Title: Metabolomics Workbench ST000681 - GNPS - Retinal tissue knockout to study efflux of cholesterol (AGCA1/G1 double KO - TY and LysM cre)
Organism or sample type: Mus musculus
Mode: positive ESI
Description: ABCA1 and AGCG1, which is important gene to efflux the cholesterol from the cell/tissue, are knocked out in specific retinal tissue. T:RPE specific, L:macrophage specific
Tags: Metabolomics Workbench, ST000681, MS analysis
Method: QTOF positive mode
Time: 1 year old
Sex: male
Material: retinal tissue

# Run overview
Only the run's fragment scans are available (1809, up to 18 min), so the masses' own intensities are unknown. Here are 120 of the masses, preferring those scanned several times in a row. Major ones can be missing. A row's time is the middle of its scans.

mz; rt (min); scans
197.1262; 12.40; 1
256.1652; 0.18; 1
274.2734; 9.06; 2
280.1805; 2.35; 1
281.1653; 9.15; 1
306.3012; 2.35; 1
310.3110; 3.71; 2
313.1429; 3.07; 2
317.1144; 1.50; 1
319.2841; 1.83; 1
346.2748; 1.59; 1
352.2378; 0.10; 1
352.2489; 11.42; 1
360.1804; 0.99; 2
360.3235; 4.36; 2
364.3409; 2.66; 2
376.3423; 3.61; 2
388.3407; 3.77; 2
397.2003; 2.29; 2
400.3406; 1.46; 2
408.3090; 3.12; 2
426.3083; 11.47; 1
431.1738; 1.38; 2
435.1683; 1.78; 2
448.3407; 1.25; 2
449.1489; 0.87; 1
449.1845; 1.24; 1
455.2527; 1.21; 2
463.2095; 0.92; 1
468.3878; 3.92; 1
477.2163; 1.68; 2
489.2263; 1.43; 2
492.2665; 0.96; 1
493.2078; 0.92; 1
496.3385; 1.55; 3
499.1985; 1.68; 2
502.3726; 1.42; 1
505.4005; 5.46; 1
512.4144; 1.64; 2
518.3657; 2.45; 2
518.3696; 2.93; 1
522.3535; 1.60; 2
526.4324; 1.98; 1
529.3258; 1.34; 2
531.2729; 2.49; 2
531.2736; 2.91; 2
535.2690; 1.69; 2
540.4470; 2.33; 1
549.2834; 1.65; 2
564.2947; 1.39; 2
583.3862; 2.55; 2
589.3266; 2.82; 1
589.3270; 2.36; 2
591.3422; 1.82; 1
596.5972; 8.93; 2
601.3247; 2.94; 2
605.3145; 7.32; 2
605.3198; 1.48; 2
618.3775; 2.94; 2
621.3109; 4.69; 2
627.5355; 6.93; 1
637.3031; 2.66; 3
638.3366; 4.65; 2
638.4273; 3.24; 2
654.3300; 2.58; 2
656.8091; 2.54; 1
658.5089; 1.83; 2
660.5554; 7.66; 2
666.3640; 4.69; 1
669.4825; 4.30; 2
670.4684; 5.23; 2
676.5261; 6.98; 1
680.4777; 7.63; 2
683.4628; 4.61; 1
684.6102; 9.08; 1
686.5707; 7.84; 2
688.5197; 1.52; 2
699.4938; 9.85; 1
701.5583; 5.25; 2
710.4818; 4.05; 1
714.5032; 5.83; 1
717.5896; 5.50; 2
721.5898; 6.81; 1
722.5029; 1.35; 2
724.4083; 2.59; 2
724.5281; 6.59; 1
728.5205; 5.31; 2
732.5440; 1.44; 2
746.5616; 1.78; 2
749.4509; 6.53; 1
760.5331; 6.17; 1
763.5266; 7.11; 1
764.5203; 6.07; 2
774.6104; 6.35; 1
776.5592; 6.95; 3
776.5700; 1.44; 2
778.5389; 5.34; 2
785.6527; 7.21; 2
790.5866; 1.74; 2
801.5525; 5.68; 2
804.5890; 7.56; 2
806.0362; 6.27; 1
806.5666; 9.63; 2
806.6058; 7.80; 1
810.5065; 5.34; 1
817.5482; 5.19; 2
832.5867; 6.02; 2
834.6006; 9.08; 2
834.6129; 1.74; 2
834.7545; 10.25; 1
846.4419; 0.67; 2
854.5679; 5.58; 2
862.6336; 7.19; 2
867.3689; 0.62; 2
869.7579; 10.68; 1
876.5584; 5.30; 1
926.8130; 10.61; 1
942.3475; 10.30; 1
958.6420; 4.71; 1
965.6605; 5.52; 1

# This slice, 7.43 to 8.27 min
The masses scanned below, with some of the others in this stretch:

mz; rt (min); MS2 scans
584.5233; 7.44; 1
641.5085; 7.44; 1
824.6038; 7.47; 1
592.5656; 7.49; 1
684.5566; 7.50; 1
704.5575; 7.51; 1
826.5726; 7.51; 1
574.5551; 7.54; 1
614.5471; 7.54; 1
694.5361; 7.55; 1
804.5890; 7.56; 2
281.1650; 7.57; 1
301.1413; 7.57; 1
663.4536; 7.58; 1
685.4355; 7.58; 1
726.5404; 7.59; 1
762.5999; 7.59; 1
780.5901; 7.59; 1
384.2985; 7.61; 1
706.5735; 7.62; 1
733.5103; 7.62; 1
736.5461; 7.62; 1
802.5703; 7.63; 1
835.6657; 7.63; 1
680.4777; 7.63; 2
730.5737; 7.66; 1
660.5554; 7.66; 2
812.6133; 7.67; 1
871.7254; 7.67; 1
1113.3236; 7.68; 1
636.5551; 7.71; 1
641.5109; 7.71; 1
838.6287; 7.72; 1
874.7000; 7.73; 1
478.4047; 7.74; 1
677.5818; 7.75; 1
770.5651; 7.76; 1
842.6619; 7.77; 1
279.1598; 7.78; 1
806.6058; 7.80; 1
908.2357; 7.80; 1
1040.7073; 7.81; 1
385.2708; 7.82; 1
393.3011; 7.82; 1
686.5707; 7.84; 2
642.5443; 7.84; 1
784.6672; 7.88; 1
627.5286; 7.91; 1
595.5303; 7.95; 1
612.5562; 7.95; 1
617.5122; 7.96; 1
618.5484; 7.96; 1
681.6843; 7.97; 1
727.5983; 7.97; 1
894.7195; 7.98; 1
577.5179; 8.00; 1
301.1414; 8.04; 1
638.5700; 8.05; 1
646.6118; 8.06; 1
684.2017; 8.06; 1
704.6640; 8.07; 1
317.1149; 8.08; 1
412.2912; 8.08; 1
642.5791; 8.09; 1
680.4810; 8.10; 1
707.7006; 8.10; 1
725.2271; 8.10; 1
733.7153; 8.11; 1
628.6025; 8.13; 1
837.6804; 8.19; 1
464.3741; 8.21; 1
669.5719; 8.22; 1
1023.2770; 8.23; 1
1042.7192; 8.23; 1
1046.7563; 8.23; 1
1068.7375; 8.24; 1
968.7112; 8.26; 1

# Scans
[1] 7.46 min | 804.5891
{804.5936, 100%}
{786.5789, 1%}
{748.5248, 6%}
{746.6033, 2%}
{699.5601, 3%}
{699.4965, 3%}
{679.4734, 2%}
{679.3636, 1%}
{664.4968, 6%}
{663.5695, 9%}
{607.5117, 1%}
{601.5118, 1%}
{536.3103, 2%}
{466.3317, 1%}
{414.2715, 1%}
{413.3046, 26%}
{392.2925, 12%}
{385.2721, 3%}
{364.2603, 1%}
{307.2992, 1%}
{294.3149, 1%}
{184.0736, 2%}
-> The ion is C47H83NO7P+.
Peak assignments: m/z 184.0736 C5H15NO4P+; m/z 364.2603 C18H39NO4P+; m/z 392.2925 C20H43NO4P+; m/z 679.4734 C39H68O7P+; m/z 699.4965 C42H70NO5P+•; m/z 748.5248 C43H75NO7P+ (loss of C4H8); m/z 786.5789 C47H81NO6P+ (loss of H2O); m/z 804.5936 C47H83NO7P+ precursor

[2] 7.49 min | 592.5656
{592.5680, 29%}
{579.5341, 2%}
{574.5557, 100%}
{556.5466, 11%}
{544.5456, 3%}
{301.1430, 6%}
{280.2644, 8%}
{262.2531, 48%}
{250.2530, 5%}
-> Tentatively the lipid Cer 38:2;O2 (C38H73NO3, [M+H]+).
Peak assignments: m/z 250.2530 C17H32N+; m/z 262.2531 C18H32N+; m/z 280.2644 C18H34NO+; m/z 556.5466 C38H70NO+ (loss of 2 H2O); m/z 574.5557 C38H72NO2+ (loss of H2O); m/z 592.5680 C38H74NO3+ precursor

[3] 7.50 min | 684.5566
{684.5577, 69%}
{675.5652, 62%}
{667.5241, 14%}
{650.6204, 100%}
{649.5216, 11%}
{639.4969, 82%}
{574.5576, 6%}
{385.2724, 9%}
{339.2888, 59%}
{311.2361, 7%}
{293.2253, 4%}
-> [M+NH4]+ of DG 18:1_22:6, C43H70O5 (rule-based lipid annotation).
Peak assignments: m/z 293.2253 C22H29+; m/z 311.2361 C22H31O+; m/z 339.2888 C21H39O3+; m/z 385.2724 C25H37O3+; m/z 639.4969 C41H67O5+ (loss of C2H7N); m/z 649.5216 C43H69O4+ (loss of H2O + NH3); m/z 684.5577 C43H74NO5+ precursor

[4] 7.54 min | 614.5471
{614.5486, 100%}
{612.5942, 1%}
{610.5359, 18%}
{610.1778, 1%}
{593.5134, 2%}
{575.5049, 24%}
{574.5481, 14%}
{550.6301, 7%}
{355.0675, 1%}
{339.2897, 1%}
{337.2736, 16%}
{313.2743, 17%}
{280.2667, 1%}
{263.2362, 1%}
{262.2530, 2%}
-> Appears at about the same time as scan 2, and together they fit one molecule, C38H73NO3, as [M+H]+ there and [M+Na]+ here. So this ion is probably C38H73NNaO3+.

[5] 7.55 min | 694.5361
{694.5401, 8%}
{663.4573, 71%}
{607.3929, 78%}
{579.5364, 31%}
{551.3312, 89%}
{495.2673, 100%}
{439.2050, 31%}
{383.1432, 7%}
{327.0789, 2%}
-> Best ion formula, uncertain: C37H77NO8P+. A better scan would help confirm this. Much of the strong signal is not assigned to this ion.

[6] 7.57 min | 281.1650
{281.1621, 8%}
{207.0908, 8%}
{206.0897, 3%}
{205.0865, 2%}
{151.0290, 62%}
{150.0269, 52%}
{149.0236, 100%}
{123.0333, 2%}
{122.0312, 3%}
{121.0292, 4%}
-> Best ion formula, uncertain: C16H23O4+. What was isolated is the M+2 isotope of that ion.

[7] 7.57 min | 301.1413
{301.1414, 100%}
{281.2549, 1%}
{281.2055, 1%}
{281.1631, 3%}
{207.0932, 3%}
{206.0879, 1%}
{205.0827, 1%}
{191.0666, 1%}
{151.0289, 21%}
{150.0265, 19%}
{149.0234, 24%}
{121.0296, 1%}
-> Ion C16H22NaO4+, likely [M+Na]+ of C16H22O4; structure open.

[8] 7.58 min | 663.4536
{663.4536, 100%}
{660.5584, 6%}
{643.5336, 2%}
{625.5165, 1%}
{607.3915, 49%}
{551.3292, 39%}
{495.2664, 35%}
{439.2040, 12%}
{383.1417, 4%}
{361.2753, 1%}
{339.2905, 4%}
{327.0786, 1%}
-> Level 2: Tris(2,4-di-tert-butylphenyl)phosphate | C42H63O4P | [M+H]+ | CC(C)(C)c1ccc(OP(=O)(Oc2ccc(C(C)(C)C)cc2C(C)(C)C)Oc2ccc(C(C)(C)C)cc2C(C)(C)C)c(C(C)(C)C)c1 Regioisomers cannot be ruled out by MS2.
Peak assignments: m/z 383.1417 C22H24O4P+; m/z 439.2040 C26H32O4P+; m/z 495.2664 C30H40O4P+; m/z 551.3292 C34H48O4P+; m/z 607.3915 C38H56O4P+ (loss of C4H8); m/z 663.4536 C42H64O4P+ precursor

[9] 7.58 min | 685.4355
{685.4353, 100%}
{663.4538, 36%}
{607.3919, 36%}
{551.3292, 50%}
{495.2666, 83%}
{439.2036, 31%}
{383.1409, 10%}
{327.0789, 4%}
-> Appears at about the same time as scan 8, and together they fit one molecule, C42H63O4P, as [M+H]+ there and [M+Na]+ here. Tentatively Tris(2,4-di-tert-butylphenyl)phosphate, CC(C)(C)c1ccc(OP(=O)(Oc2ccc(C(C)(C)C)cc2C(C)(C)C)Oc2ccc(C(C)(C)C)cc2C(C)(C)C)c(C(C)(C)C)c1 (C42H63O4P, [M+Na]+). Class: Organic phosphoric acids and derivatives.
Candidates for C42H63O4P [M+Na]+, with the chance of each: Tris(2,4-di-tert-butylphenyl)phosphate, CC(C)(C)c1ccc(OP(=O)(Oc2ccc(C(C)(C)C)cc2C(C)(C)C)Oc2ccc(C(C)(C)C)cc2C(C)(C)C)c(C(C)(C)C)c1 (63%); tris(3,5-ditert-butylphenyl) phosphate, CC(C)(C)c1cc(OP(=O)(Oc2cc(C(C)(C)C)cc(C(C)(C)C)c2)Oc2cc(C(C)(C)C)cc(C(C)(C)C)c2)cc(C(C)(C)C)c1 (5%); not listed (32%)

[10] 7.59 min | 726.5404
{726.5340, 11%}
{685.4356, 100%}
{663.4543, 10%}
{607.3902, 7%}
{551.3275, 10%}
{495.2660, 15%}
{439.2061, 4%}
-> Best ion formula, uncertain: C41H77NO7P+. A better scan would help confirm this. Much of the strong signal is not assigned to this ion.

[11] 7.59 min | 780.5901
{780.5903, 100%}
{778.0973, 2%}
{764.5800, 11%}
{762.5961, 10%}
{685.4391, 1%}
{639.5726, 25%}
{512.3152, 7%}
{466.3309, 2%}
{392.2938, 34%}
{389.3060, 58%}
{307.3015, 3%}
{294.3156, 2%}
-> Tentatively the lipid PE O-40:5 (C45H82NO7P, [M+H]+).
Peak assignments: m/z 307.3015 C21H39O+; m/z 389.3060 C25H41O3+; m/z 512.3152 C27H47NO6P+; m/z 639.5726 C43H75O3+; m/z 780.5903 C45H83NO7P+ precursor

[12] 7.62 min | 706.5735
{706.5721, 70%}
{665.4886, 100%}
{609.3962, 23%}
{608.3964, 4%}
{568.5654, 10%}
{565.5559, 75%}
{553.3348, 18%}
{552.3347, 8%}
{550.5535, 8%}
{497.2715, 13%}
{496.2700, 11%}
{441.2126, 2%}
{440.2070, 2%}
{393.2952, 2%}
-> The ion is C39H81NO7P+. Much of the strong signal is not assigned to this ion.

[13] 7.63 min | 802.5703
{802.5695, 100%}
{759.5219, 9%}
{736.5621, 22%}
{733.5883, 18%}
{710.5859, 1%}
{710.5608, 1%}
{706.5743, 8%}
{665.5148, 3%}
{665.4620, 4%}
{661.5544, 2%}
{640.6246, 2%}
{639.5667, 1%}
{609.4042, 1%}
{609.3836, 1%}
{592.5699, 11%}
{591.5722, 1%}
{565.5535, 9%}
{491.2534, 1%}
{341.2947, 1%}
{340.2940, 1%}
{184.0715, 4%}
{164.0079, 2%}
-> Elutes with scan 11, and the two masses fit one molecule, C45H82NO7P, as [M+H]+ there and [M+Na]+ here. So this ion is probably C45H82NNaO7P+.
Peak assignments: m/z 164.0079 C2H8NNaO4P+; m/z 491.2534 C25H41NaO6P+; m/z 565.5535 C37H73O3+; m/z 733.5883 C45H82O5P+ (loss of NNaO2); m/z 759.5219 C42H75NNaO7P+•; m/z 802.5695 C45H82NNaO7P+ precursor

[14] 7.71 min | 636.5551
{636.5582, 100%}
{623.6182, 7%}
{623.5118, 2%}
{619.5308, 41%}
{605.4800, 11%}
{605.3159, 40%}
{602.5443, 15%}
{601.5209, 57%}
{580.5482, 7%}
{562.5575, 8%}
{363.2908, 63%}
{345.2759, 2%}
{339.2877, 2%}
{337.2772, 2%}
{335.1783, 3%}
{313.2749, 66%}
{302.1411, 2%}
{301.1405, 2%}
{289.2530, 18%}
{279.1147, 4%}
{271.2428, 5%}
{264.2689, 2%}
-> Level 3: DG 16:0_20:3 | C39H70O5 | [M+NH4]+. Chain lengths come from the fragments; sn-positions and double-bond positions are open.
Peak assignments: m/z 271.2428 C20H31+; m/z 289.2530 C20H33O+; m/z 313.2749 C19H37O3+; m/z 363.2908 C23H39O3+; m/z 562.5575 C37H72NO2+ (loss of C2H2O3); m/z 601.5209 C39H69O4+ (loss of H2O + NH3); m/z 619.5308 C39H71O5+ (loss of NH3); m/z 636.5582 C39H74NO5+ precursor

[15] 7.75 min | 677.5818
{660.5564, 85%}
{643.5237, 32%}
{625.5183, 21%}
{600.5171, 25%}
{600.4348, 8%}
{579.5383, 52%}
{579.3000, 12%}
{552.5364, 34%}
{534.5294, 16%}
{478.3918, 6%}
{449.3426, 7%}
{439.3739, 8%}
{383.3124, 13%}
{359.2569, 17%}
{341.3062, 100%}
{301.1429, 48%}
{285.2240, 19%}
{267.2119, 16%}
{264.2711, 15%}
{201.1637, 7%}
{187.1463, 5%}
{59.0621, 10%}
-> The ion is C41H77N2O5+. This ion alone may not settle the call.
Peak assignments: m/z 201.1637 C15H21+; m/z 267.2119 C20H27+; m/z 301.1429 C18H21O4+; m/z 341.3062 C21H41O3+; m/z 478.3918 C29H52NO4+; m/z 552.5364 C35H70NO3+; m/z 660.5564 C41H74NO5+ (loss of NH3)

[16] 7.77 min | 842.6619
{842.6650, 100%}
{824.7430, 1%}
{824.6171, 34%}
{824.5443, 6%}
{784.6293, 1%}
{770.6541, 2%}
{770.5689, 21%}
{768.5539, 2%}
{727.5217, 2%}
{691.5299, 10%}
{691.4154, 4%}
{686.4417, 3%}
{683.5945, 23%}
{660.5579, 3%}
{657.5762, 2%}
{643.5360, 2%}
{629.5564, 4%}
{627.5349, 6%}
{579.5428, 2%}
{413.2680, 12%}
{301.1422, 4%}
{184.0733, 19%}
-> Fragments are those of a phosphatidylcholine. Mass fits PC 40:2, C48H92NO8P, as [M+H]+.
Peak assignments: m/z 184.0733 C5H15NO4P+; m/z 660.5579 C41H74NO5+; m/z 691.5299 C38H76O8P+; m/z 770.5689 C43H81NO8P+ (loss of C5H12); m/z 842.6650 C48H93NO8P+ precursor

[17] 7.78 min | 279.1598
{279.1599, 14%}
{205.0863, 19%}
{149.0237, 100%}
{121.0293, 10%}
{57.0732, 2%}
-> Ion C16H23O4+, likely [M+H]+ of C16H22O4; structure open.
Peak assignments: m/z 121.0293 C7H5O2+; m/z 149.0237 C8H5O3+; m/z 205.0863 C12H13O3+ (loss of C4H10O); m/z 279.1599 C16H23O4+ precursor
Candidates for C16H22O4 [M+H]+, with the chance of each: Octyl hydrogen phthalate, CCCCCCCCOC(=O)c1ccccc1C(=O)O (49%); Dibutyl phthalate, CCCCOC(=O)c1ccccc1C(=O)OCCCC (13%); Diisobutyl phthalate, CC(C)COC(=O)c1ccccc1C(=O)OCC(C)C (3%); not listed (35%)

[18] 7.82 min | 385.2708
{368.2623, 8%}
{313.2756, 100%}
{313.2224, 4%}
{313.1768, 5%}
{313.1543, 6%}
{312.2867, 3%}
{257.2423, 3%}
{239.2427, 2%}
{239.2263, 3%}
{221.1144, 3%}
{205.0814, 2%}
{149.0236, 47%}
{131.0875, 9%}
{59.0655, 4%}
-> Best ion formula, uncertain: C18H42O6P+. May be an in-source fragment. Much of the strong signal is not assigned to this ion.

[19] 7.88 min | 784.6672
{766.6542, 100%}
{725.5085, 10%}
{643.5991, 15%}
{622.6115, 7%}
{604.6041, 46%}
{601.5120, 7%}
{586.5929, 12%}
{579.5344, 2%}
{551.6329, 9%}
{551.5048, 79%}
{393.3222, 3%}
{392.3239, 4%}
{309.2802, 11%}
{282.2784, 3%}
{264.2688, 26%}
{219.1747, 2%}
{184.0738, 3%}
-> Ion C46H90NO8+, likely [M+H]+ of C46H89NO8; structure open. Class: Sphingolipids.
Peak assignments: m/z 264.2688 C18H34N+; m/z 309.2802 C20H37O2+; m/z 551.5048 C35H67O4+; m/z 586.5929 C40H76NO+; m/z 604.6041 C40H78NO2+; m/z 622.6115 C40H80NO3+; m/z 766.6542 C46H88NO7+ (loss of H2O)

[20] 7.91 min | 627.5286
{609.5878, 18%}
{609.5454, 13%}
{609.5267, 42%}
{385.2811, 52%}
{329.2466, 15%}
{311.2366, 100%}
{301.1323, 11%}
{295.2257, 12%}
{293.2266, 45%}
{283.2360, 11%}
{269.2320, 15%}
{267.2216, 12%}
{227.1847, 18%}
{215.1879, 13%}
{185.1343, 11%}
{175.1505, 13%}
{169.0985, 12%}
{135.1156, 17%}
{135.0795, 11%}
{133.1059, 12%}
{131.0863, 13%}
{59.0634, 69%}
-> Low-mass fragments fit 131.0863 C10H11+. Formula: undetermined. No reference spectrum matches.

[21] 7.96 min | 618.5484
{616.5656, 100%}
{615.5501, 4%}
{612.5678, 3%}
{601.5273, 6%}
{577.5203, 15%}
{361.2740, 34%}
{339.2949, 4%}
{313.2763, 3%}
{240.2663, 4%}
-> Reads as inorganic or metal-containing ion.

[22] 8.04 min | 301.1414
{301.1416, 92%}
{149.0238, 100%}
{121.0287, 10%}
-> Ion C16H22NaO4+, likely [M+Na]+ of C16H22O4; structure open. Class: Benzene and substituted derivatives. This ion alone may not settle the call.
Peak assignments: m/z 121.0287 C7H5O2+; m/z 149.0238 C8H5O3+; m/z 301.1416 C16H22NaO4+ precursor

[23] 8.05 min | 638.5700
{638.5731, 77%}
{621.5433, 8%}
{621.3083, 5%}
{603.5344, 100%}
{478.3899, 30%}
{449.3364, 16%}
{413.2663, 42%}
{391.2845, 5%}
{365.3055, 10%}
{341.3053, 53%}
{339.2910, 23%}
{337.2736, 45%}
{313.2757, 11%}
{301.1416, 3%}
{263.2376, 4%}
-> diacylglycerol; DG 36:2; C39H72O5; [M+NH4]+.
Peak assignments: m/z 263.2376 C18H31O+; m/z 313.2757 C19H37O3+; m/z 337.2736 C21H37O3+; m/z 339.2910 C21H39O3+; m/z 341.3053 C21H41O3+; m/z 365.3055 C23H41O3+; m/z 603.5344 C39H71O4+ (loss of H2O + NH3); m/z 621.5433 C39H73O5+ (loss of NH3); m/z 638.5731 C39H76NO5+ precursor

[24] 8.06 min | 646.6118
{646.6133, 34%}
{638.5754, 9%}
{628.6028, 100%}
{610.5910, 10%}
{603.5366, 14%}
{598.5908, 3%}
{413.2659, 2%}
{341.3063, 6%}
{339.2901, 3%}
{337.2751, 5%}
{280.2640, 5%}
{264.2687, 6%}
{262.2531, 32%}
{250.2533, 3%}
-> The ion is C42H80NO3+. Class: Sphingolipids.
Peak assignments: m/z 262.2531 C18H32N+; m/z 264.2687 C18H34N+; m/z 280.2640 C18H34NO+; m/z 337.2751 C21H37O3+; m/z 341.3063 C21H41O3+; m/z 610.5910 C42H76NO+ (loss of 2 H2O); m/z 628.6028 C42H78NO2+ (loss of H2O); m/z 646.6133 C42H80NO3+ precursor

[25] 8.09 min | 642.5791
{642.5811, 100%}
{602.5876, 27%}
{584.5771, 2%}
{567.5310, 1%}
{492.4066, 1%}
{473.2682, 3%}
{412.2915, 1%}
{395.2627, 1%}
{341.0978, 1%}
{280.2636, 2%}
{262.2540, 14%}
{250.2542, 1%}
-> Tentatively the lipid Cer 40:2;O2 (C40H77NO3, [M+Na]+).
Peak assignments: m/z 262.2540 C18H32N+; m/z 280.2636 C18H34NO+; m/z 642.5811 C40H77NNaO3+ precursor

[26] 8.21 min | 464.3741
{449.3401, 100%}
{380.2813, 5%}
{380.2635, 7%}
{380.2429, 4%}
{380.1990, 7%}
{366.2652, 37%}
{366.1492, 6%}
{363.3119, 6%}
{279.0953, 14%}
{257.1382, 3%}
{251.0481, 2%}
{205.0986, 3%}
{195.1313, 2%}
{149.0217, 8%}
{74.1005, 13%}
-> Best ion formula, uncertain: C28H50NO4+. A better scan would help confirm this. Much of the strong signal is not assigned to this ion.

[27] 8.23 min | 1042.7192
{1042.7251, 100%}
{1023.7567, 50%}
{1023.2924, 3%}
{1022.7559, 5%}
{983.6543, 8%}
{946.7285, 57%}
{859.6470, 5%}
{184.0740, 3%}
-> Best ion formula, uncertain: C62H102NNaO8P+. A better scan would help confirm this.

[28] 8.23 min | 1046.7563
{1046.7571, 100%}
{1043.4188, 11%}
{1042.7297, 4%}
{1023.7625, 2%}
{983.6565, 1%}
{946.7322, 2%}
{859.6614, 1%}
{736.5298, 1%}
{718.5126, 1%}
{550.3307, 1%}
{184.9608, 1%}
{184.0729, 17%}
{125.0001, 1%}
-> Ion C64H105NO8P+, likely [M+H]+ of C64H104NO8P; structure open.
Peak assignments: m/z 125.0001 C2H6O4P+; m/z 184.0729 C5H15NO4P+; m/z 859.6614 C52H92O7P+; m/z 1046.7571 C64H105NO8P+ precursor

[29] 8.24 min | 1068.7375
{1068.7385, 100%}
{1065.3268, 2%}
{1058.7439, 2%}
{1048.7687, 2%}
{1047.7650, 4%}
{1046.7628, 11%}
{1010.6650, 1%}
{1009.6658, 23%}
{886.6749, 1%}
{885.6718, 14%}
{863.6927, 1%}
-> Appears at about the same time as scan 28, and the two masses fit one molecule, C64H104NO8P, as [M+H]+ there and [M+Na]+ here. So this ion is probably C64H104NNaO8P+.
Peak assignments: m/z 1009.6658 C61H95NaO8P+ (loss of C3H9N); m/z 1010.6650 C60H94NNaO8P+ (loss of C4H10); m/z 1068.7385 C64H104NNaO8P+ precursor

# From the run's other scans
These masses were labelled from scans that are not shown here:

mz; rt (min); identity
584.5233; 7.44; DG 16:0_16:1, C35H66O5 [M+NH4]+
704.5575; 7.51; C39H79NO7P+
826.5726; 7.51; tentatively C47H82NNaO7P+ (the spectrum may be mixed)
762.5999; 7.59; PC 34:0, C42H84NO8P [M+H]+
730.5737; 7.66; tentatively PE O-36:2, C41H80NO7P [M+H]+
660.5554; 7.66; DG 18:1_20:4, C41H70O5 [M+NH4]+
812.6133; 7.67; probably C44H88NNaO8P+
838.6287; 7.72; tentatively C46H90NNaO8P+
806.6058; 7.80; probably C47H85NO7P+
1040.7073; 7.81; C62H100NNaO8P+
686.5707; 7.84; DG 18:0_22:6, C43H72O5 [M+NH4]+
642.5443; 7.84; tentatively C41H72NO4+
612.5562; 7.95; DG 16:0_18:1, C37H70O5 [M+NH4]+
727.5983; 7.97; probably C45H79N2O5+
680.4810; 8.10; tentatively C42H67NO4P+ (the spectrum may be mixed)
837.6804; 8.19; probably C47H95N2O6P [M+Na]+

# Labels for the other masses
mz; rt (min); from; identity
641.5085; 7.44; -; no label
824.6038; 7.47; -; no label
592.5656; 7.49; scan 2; tentatively Cer 38:2;O2, C38H73NO3 [M+H]+
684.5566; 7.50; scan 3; DG 18:1_22:6, C43H70O5 [M+NH4]+
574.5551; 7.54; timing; probably [M+H-H2O]+ of the molecule that gives 592.5656 (tentatively Cer 38:2;O2)
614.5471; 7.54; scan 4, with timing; probably [M+Na]+ of the molecule that gives 592.5656 (tentatively Cer 38:2;O2)
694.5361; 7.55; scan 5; tentatively C37H77NO8P+ (the spectrum may be mixed)
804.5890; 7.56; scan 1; C47H83NO7P+
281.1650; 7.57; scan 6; perhaps an isotope peak of C16H23O4+
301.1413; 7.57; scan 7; probably C16H22O4 [M+Na]+
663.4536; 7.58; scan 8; putatively Tris(2,4-di-tert-butylphenyl)phosphate, C42H63O4P [M+H]+, usually a lab contaminant
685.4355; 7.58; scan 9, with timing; probably [M+Na]+ of the molecule that gives 663.4536 (putatively Tris(2,4-di-tert-butylphenyl)phosphate), usually a lab contaminant
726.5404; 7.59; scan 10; tentatively C41H77NO7P+ (the spectrum may be mixed)
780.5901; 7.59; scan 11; tentatively PE O-40:5, C45H82NO7P [M+H]+
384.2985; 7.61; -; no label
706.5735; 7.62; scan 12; probably C39H81NO7P+ (the spectrum may be mixed)
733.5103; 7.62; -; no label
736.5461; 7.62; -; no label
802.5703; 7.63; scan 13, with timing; probably [M+Na]+ of the molecule that gives 780.5901 (tentatively PE O-40:5)
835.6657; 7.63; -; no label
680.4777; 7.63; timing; probably [M+NH4]+ of the molecule that gives 663.4536 (putatively Tris(2,4-di-tert-butylphenyl)phosphate), usually a lab contaminant
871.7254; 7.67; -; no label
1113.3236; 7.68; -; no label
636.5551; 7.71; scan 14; DG 16:0_20:3, C39H70O5 [M+NH4]+
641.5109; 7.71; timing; probably [M+Na]+ of the molecule that gives 636.5551 (DG 16:0_20:3)
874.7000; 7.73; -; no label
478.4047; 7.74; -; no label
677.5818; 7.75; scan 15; probably C41H77N2O5+
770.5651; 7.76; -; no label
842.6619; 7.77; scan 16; PC 40:2, C48H92NO8P [M+H]+
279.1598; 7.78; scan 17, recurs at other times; probably C16H22O4 [M+H]+ (perhaps background, or a peak's tail)
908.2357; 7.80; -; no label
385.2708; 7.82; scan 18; tentatively C18H42O6P+ (the spectrum may be mixed)
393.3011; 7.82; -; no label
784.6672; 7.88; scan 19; probably C46H89NO8 [M+H]+
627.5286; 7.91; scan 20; no label
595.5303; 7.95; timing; probably [M+H]+ of the molecule that gives 612.5562 (DG 16:0_18:1)
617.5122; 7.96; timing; probably [M+Na]+ of the molecule that gives 612.5562 (DG 16:0_18:1)
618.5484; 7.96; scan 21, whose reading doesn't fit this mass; no label
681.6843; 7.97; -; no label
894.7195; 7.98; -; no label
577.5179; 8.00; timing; probably [M+H-H2O]+ of the molecule that gives 612.5562 (DG 16:0_18:1)
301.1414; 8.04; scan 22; probably C16H22O4 [M+Na]+
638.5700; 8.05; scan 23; DG 36:2, C39H72O5 [M+NH4]+
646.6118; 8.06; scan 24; C42H80NO3+
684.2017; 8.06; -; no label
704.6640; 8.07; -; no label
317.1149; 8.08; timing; probably [M+K]+ of the molecule that gives 301.1414 (C16H22O4)
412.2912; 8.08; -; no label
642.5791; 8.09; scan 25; tentatively Cer 40:2;O2, C40H77NO3 [M+Na]+
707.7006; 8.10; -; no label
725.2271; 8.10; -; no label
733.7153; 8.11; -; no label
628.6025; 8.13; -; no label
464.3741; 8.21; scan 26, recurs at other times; tentatively C28H50NO4+ (the spectrum may be mixed) (perhaps background, or a peak's tail)
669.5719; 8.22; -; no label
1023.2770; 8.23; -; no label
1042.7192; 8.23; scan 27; tentatively C62H102NNaO8P+
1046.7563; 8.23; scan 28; probably C64H104NO8P [M+H]+
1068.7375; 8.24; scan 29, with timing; probably [M+Na]+ of the molecule that gives 1046.7563 (C64H104NO8P)
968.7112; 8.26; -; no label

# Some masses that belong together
- At 7.49 min, 3 masses probably come from one molecule, tentatively Cer 38:2;O2 (C38H73NO3): 592.5656 [M+H]+, 614.5471 [M+Na]+ and 574.5551 [M+H-H2O]+.
- At 7.58 min, 3 masses probably come from one molecule, putatively Tris(2,4-di-tert-butylphenyl)phosphate (C42H63O4P), usually a lab contaminant: 663.4536 [M+H]+, 685.4355 [M+Na]+ and 680.4777 [M+NH4]+.
- At 7.59 min, 2 masses probably come from one molecule, tentatively PE O-40:5 (C45H82NO7P): 780.5901 [M+H]+ and 802.5703 [M+Na]+.
- At 7.71 min, 2 masses probably come from one molecule, DG 16:0_20:3 (C39H70O5): 636.5551 [M+NH4]+ and 641.5109 [M+Na]+.
- At 7.95 min, 4 masses probably come from one molecule, DG 16:0_18:1 (C37H70O5): 612.5562 [M+NH4]+, 595.5303 [M+H]+, 617.5122 [M+Na]+ and 577.5179 [M+H-H2O]+.
- At 8.04 min, 2 masses probably come from one molecule, C16H22O4: 301.1414 [M+Na]+ and 317.1149 [M+K]+.
- At 8.23 min, 2 masses probably come from one molecule, C64H104NO8P: 1046.7563 [M+H]+ and 1068.7375 [M+Na]+.